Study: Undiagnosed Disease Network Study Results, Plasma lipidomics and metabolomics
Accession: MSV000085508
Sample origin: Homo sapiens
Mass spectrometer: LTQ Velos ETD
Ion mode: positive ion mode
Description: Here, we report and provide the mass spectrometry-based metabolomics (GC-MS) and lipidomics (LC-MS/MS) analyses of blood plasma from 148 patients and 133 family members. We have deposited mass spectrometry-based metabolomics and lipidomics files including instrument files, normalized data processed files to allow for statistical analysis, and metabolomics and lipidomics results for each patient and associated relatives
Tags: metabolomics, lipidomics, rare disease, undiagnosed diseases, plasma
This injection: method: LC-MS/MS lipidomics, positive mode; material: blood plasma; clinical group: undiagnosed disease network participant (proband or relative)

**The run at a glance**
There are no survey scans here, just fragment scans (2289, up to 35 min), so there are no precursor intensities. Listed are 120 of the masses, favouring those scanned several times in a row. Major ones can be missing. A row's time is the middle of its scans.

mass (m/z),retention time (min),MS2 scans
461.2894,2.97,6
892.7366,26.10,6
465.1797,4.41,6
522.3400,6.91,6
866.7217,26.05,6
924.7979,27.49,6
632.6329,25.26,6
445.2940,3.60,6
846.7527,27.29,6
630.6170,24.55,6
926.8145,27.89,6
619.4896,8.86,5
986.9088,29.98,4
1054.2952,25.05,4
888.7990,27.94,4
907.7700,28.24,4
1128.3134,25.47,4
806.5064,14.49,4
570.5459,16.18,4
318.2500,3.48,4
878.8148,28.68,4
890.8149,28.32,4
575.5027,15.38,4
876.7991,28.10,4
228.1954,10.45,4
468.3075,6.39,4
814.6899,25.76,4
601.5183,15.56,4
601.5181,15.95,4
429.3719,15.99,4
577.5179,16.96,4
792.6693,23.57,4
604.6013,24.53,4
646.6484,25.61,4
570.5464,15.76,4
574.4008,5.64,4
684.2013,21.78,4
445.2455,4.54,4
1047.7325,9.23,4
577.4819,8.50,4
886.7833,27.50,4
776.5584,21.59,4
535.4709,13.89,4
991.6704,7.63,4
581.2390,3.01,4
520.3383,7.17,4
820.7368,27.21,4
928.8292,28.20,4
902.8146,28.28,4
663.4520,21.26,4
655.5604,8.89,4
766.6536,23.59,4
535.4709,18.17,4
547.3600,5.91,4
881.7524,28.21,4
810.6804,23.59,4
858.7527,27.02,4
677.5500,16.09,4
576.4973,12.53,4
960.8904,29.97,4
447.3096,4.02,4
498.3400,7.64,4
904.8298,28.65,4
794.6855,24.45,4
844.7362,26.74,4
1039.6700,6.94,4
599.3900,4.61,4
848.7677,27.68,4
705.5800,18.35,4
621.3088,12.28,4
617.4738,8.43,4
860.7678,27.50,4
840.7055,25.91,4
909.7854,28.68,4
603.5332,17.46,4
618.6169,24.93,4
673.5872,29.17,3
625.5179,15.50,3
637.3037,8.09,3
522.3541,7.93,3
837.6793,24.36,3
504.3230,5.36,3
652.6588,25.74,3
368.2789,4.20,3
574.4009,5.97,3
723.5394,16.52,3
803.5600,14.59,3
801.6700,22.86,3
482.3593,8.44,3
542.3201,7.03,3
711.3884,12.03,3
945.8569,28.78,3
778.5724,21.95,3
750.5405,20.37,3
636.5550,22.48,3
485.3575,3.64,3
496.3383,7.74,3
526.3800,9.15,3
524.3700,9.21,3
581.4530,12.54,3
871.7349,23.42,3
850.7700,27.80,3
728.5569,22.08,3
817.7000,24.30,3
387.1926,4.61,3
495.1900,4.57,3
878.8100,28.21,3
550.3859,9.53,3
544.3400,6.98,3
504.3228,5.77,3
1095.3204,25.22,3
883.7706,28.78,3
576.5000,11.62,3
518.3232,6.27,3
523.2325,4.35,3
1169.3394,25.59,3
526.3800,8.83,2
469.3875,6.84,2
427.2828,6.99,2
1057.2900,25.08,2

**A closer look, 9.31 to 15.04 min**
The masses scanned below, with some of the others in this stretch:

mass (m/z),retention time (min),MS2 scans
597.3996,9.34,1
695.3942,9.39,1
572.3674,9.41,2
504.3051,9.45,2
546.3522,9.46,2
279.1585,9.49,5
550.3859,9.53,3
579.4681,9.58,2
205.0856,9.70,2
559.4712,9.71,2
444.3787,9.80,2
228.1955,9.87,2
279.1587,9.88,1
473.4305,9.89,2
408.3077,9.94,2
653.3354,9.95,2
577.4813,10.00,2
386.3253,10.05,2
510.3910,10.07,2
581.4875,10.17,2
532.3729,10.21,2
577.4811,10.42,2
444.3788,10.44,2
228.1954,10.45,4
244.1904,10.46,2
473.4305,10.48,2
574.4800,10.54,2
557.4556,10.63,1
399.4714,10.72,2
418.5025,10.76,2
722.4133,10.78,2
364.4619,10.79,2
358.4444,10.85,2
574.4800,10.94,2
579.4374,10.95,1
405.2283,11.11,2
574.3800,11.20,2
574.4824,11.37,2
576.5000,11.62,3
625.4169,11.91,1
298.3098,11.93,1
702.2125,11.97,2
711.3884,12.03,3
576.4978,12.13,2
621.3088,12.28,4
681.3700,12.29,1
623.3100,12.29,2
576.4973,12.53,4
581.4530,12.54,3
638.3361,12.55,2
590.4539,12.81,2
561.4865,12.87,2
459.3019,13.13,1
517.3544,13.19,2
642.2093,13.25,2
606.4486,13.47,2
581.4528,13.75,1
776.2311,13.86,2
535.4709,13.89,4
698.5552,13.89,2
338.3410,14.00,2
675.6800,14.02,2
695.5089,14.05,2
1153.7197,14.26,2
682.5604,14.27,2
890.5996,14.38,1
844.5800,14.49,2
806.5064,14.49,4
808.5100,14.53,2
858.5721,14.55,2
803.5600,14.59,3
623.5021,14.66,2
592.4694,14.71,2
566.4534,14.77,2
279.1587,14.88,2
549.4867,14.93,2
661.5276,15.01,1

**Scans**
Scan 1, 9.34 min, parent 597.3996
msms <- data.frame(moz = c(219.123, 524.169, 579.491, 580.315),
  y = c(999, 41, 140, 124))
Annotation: Ranked ion formulas (unconfirmed): C33H57O9+ 0.13.

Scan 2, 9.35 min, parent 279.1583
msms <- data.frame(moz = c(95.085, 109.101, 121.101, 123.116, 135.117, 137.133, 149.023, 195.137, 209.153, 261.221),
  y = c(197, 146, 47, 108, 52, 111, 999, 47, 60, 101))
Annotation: Ion C16H23O4+, likely [M+H]+ of C16H22O4; structure open. Likely class: Benzene and substituted derivatives.
Assigned peaks:
  95.085: C7H11+
  109.101: C8H13+
  121.101: C9H13+
  123.116: C9H15+
  135.117: C10H15+
  137.133: C10H17+
  149.023: C8H5O3+
  195.137: C12H19O2+
  209.153: C13H21O2+

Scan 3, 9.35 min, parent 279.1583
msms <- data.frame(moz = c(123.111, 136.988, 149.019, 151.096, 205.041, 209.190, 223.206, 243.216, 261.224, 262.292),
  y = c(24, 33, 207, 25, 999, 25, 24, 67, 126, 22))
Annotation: The ion is C16H23O4+. This scan alone may not settle the call. Much of the strong signal is not assigned to this ion.

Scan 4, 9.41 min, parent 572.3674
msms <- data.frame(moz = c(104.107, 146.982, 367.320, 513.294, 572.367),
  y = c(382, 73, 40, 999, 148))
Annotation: Ion C28H56NNaO7P+, likely [M+Na]+ of C28H56NO7P; structure open. Likely class: Glycerophospholipids.
Assigned peaks:
  104.107: C5H14NO+
  146.982: C2H5NaO4P+
  513.294: C25H47NaO7P+
  572.367: C28H56NNaO7P+ precursor

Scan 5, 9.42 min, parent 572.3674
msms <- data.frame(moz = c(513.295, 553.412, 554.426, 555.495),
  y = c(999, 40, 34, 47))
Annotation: A weak lead: LPC 20:1, C28H56NO7P, [M+Na]+.
Assigned peaks:
  513.295: C25H47NaO7P+

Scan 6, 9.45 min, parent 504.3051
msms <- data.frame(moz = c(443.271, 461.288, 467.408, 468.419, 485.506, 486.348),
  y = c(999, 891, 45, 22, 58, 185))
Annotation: The ion is C23H48NNaO7P+. This scan alone may not settle the call. Much of the strong signal is not assigned to this ion.

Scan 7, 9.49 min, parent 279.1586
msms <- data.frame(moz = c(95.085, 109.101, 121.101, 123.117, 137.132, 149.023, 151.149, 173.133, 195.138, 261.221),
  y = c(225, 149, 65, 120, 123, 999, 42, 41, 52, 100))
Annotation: Ion C16H23O4+, likely [M+H]+ of C16H22O4; structure open. Likely class: Benzene and substituted derivatives.
Assigned peaks:
  95.085: C7H11+
  109.101: C8H13+
  121.101: C9H13+
  123.117: C9H15+
  137.132: C10H17+
  149.023: C8H5O3+
  151.149: C11H19+
  173.133: C13H17+
  195.138: C12H19O2+

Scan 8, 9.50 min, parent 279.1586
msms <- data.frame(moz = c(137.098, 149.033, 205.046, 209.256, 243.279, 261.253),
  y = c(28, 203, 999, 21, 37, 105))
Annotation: The ion is C16H23O4+. This scan alone may not settle the call. Much of the strong signal is not assigned to this ion.

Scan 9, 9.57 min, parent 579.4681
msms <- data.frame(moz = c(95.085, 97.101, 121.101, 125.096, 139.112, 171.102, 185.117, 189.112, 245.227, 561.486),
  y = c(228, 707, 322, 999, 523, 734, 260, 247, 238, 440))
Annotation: Small ions: 171.102 C9H15O3+, 139.112 C9H15O+, 125.096 C8H13O+, 121.101 C9H13+, 97.101 C7H13+, 95.085 C7H11+.

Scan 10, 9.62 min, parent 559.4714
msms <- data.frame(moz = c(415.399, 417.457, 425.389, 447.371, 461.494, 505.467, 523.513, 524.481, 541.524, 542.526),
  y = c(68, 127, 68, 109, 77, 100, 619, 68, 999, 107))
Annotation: The ion is C36H63O4+. This scan alone may not settle the call. Much of the strong signal is not assigned to this ion.

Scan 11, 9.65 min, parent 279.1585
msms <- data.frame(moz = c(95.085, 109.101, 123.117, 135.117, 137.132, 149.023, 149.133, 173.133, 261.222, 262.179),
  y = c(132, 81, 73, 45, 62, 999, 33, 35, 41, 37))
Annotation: Tentatively Dibutyl phthalate, CCCCOC(=O)c1ccccc1C(=O)OCCCC or a related isomer (C16H22O4, [M+H]+). Likely class: Benzene and substituted derivatives.
Assigned peaks:
  95.085: C7H11+
  109.101: C8H13+
  123.117: C9H15+
  135.117: C10H15+
  137.132: C10H17+
  149.023: C8H5O3+

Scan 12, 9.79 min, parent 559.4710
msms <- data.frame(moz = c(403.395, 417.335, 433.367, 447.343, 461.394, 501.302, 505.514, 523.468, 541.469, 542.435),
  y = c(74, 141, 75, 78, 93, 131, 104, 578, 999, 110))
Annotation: Tentative composition C36H63O4+.

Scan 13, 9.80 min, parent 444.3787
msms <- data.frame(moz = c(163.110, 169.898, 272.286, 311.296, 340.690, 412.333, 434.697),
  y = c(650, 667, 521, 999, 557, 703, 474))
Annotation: Tentative composition C24H50N3O4+. This scan alone may not settle the call.

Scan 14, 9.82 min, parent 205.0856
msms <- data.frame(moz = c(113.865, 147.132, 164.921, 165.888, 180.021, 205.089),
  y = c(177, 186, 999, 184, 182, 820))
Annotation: Tentative composition C12H13O3+.

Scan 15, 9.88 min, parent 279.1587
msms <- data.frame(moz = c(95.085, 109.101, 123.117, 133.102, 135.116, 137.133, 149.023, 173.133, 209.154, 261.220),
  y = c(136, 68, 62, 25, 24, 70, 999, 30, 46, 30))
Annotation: Ion C16H23O4+, likely [M+H]+ of C16H22O4; structure open.
Assigned peaks:
  95.085: C7H11+
  109.101: C8H13+
  123.117: C9H15+
  137.133: C10H17+
  149.023: C8H5O3+
  209.154: C13H21O2+

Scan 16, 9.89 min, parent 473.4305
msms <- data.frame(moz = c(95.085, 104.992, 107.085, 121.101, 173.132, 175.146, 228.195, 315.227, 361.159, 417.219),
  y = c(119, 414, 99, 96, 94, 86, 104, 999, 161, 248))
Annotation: Small ions: 121.101 C9H13+, 95.085 C7H11+.

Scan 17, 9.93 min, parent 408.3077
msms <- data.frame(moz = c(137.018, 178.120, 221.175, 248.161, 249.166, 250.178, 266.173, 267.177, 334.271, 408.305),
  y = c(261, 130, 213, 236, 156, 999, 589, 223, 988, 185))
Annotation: Tentative composition C22H43NNaO4+. This ion alone may not settle the call.
Assigned peaks:
  178.120: C9H17NNaO+
  221.175: C11H25O4+
  248.161: C13H23NNaO2+
  250.178: C13H25NNaO2+
  266.173: C13H25NNaO3+
  334.271: C19H37NNaO2+
  408.305: C22H43NNaO4+ precursor

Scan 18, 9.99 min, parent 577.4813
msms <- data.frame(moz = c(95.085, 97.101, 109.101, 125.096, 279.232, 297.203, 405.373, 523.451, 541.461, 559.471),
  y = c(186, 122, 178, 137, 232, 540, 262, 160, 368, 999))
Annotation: Ion C36H65O5+, likely [M+H]+ of C36H64O5; structure open.
Assigned peaks:
  95.085: C7H11+
  97.101: C7H13+
  109.101: C8H13+
  125.096: C8H13O+
  279.232: C18H31O2+
  405.373: C27H49O2+
  523.451: C36H59O2+
  541.461: C36H61O3+
  559.471: C36H63O4+

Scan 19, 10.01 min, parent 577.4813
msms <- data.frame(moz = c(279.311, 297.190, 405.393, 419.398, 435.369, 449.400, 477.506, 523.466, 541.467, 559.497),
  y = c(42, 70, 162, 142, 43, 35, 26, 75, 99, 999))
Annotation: Tentative composition C36H65O5+. This scan alone may not settle the call. Much of the strong signal is not assigned to this ion.

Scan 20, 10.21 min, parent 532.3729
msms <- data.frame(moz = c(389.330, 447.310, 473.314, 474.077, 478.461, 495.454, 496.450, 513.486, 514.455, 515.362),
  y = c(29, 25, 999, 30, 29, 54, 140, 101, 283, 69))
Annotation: The ion is C26H56NNaO6P+. This scan alone may not settle the call. Much of the strong signal is not assigned to this ion.

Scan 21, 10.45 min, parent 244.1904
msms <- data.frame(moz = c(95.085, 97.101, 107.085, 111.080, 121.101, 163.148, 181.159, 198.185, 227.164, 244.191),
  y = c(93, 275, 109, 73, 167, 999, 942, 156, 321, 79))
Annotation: The ion is C13H26NO3+.
Assigned peaks:
  95.085: C7H11+
  97.101: C7H13+
  107.085: C8H11+
  111.080: C7H11O+
  121.101: C9H13+
  163.148: C12H19+
  181.159: C12H21O+
  198.185: C12H24NO+
  227.164: C13H23O3+
  244.191: C13H26NO3+ precursor

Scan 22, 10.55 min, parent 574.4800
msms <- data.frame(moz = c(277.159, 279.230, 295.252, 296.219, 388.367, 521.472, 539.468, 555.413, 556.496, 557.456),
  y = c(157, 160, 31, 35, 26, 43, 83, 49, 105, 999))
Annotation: Ranked ion formulas (unconfirmed): C36H64NO4+ 0.53. Top candidate: [M+NH4]+ of C36H60O4. Assuming C36H64NO4+: peaks explained: 557.456 C36H61O4+, 277.159 C20H21O+.

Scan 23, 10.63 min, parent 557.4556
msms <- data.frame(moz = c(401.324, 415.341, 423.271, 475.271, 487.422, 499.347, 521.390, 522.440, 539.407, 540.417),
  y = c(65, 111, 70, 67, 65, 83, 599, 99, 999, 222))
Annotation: Tentative composition C36H61O4+.

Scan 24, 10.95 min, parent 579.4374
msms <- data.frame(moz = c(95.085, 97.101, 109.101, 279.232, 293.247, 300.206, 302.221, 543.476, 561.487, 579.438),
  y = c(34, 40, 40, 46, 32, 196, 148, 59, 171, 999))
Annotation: Small ions: 109.101 C8H13+, 97.101 C7H13+, 95.085 C7H11+.

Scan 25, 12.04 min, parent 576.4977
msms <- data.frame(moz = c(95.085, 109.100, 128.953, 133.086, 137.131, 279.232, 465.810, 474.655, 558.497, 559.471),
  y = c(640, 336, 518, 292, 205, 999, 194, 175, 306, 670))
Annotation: The ion is C36H66NO4+.
Assigned peaks:
  95.085: C7H11+
  109.100: C8H13+
  279.232: C18H31O2+
  559.471: C36H63O4+

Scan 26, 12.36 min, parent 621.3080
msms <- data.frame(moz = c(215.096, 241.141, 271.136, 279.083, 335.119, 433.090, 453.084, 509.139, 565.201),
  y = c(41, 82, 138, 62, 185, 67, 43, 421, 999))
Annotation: The ion is C33H51O7P2+. This scan alone may not settle the call. Much of the strong signal is not assigned to this ion.

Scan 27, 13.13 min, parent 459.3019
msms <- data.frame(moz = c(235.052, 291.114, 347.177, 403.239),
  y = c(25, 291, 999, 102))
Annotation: Tentative composition C28H44O3P+.
Chance of each structure for C28H43O3P [M+H]+:
  bis(2,4-ditert-butylphenyl) hydrogen phosphite, CC(C)(C)c1ccc(OP(O)Oc2ccc(C(C)(C)C)cc2C(C)(C)C)c(C(C)(C)C)c1: 0.45
  other: 0.55
Assigned peaks:
  291.114: C16H20O3P+
  347.177: C20H28O3P+
  403.239: C24H36O3P+

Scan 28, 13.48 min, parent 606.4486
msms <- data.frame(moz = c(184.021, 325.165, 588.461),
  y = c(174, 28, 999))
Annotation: The ion is C32H65NO7P+. This scan alone may not settle the call. Much of the strong signal is not assigned to this ion.

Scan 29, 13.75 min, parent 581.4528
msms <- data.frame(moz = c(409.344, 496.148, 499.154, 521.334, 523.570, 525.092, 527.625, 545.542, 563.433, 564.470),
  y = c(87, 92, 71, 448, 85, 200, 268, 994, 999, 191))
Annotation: The ion is C36H62NaO4+. This ion alone may not settle the call.

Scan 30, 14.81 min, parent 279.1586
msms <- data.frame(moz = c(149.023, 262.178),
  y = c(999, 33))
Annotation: Ion C16H23O4+, likely [M+H]+ of C16H22O4; structure open. Likely class: Benzene and substituted derivatives.
Chance of each structure for C16H22O4 [M+H]+:
  Dibutyl phthalate, CCCCOC(=O)c1ccccc1C(=O)OCCCC: 0.27
  Diisobutyl phthalate, CC(C)COC(=O)c1ccccc1C(=O)OCC(C)C: 0.08
  Octyl hydrogen phthalate, CCCCCCCCOC(=O)c1ccccc1C(=O)O: 0.07
  other: 0.58
Assigned peaks:
  149.023: C8H5O3+

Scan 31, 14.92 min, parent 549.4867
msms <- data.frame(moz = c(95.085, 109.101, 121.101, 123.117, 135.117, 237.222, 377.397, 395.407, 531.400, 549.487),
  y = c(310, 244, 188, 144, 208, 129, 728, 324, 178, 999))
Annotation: The ion is C35H65O4+.

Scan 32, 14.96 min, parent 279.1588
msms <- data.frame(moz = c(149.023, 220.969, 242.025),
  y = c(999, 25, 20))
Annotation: Ion C16H23O4+, likely [M+H]+ of C16H22O4; structure open. Likely class: Benzene and substituted derivatives.
Chance of each structure for C16H22O4 [M+H]+:
  Diisobutyl phthalate, CC(C)COC(=O)c1ccccc1C(=O)OCC(C)C: 0.29
  Dibutyl phthalate, CCCCOC(=O)c1ccccc1C(=O)OCCCC: 0.08
  Octyl hydrogen phthalate, CCCCCCCCOC(=O)c1ccccc1C(=O)O: 0.06
  other: 0.57
Assigned peaks:
  149.023: C8H5O3+

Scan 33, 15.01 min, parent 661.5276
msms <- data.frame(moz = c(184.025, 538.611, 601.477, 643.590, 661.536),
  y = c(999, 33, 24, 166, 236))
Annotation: Tentative composition C36H74N2O6P+. This scan alone may not settle the call.

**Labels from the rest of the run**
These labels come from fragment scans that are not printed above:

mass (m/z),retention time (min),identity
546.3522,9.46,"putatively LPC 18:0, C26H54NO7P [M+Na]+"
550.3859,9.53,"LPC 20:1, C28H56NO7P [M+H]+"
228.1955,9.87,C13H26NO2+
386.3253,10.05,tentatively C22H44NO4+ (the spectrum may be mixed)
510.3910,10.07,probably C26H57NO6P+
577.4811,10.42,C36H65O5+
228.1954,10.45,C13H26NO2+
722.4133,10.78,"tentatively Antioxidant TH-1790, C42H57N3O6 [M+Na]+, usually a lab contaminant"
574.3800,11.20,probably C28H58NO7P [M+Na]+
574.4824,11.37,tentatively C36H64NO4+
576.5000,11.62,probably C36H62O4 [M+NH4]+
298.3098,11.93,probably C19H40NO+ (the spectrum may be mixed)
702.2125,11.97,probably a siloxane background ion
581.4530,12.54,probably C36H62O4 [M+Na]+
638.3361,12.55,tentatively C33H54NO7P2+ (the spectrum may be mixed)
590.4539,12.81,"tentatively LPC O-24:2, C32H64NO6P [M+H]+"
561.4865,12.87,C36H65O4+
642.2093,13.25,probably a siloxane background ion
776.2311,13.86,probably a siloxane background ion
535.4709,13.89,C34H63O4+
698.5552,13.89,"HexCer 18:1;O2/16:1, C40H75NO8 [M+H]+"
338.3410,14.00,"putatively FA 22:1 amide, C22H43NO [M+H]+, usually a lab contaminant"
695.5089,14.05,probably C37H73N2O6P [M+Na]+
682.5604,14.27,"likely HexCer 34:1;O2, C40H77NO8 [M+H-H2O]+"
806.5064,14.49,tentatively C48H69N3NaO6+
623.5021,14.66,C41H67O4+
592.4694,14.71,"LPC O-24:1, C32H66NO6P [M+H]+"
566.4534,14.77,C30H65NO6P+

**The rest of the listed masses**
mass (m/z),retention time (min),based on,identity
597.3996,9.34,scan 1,unassigned
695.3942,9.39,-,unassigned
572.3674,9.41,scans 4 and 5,"tentatively LPC 20:1, C28H56NO7P [M+Na]+"
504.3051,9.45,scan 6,probably C23H48NNaO7P+ (the spectrum may be mixed)
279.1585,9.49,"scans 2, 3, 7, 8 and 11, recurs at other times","tentatively Dibutyl phthalate or an isomer, C16H22O4 [M+H]+, usually a lab contaminant (perhaps background, or a peak's tail)"
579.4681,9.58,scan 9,unassigned
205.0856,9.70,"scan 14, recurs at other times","tentatively C12H13O3+ (perhaps background, or a peak's tail)"
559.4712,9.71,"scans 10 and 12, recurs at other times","probably C36H63O4+ (the spectrum may be mixed) (perhaps background, or a peak's tail)"
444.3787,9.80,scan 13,tentatively C24H50N3O4+
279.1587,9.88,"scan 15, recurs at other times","probably C16H22O4 [M+H]+ (perhaps background, or a peak's tail)"
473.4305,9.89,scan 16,unassigned
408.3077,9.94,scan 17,tentatively C22H43NNaO4+
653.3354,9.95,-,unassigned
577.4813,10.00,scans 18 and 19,probably C36H64O5 [M+H]+
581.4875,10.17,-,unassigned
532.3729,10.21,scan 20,probably C26H56NNaO6P+ (the spectrum may be mixed)
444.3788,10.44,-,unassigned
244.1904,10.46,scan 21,C13H26NO3+
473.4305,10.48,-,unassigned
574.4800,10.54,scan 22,unassigned
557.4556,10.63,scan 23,tentatively C36H61O4+
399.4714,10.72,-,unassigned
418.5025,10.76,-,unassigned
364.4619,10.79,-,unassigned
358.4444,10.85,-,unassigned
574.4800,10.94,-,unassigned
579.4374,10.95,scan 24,unassigned
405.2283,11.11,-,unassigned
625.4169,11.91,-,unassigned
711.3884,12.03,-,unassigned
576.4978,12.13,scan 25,C36H66NO4+
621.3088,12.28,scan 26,probably C33H51O7P2+ (the spectrum may be mixed)
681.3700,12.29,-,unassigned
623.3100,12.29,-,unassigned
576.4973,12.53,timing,probably [M+NH4]+ of the molecule that gives 581.4530 (C36H62O4)
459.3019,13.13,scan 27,tentatively C28H44O3P+
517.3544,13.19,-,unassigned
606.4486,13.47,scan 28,probably C32H65NO7P+ (the spectrum may be mixed)
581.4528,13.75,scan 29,probably C36H62NaO4+
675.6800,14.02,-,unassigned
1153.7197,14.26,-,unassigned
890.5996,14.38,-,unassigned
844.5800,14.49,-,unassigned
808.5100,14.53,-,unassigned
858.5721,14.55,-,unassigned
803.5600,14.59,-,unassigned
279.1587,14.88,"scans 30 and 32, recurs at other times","probably C16H22O4 [M+H]+ (perhaps background, or a peak's tail)"
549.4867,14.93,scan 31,probably C35H65O4+
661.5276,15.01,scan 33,tentatively C36H74N2O6P+

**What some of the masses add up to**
- At 12.54 min, 2 masses probably come from one molecule, C36H62O4: 581.4530 [M+Na]+ and 576.4973 [M+NH4]+.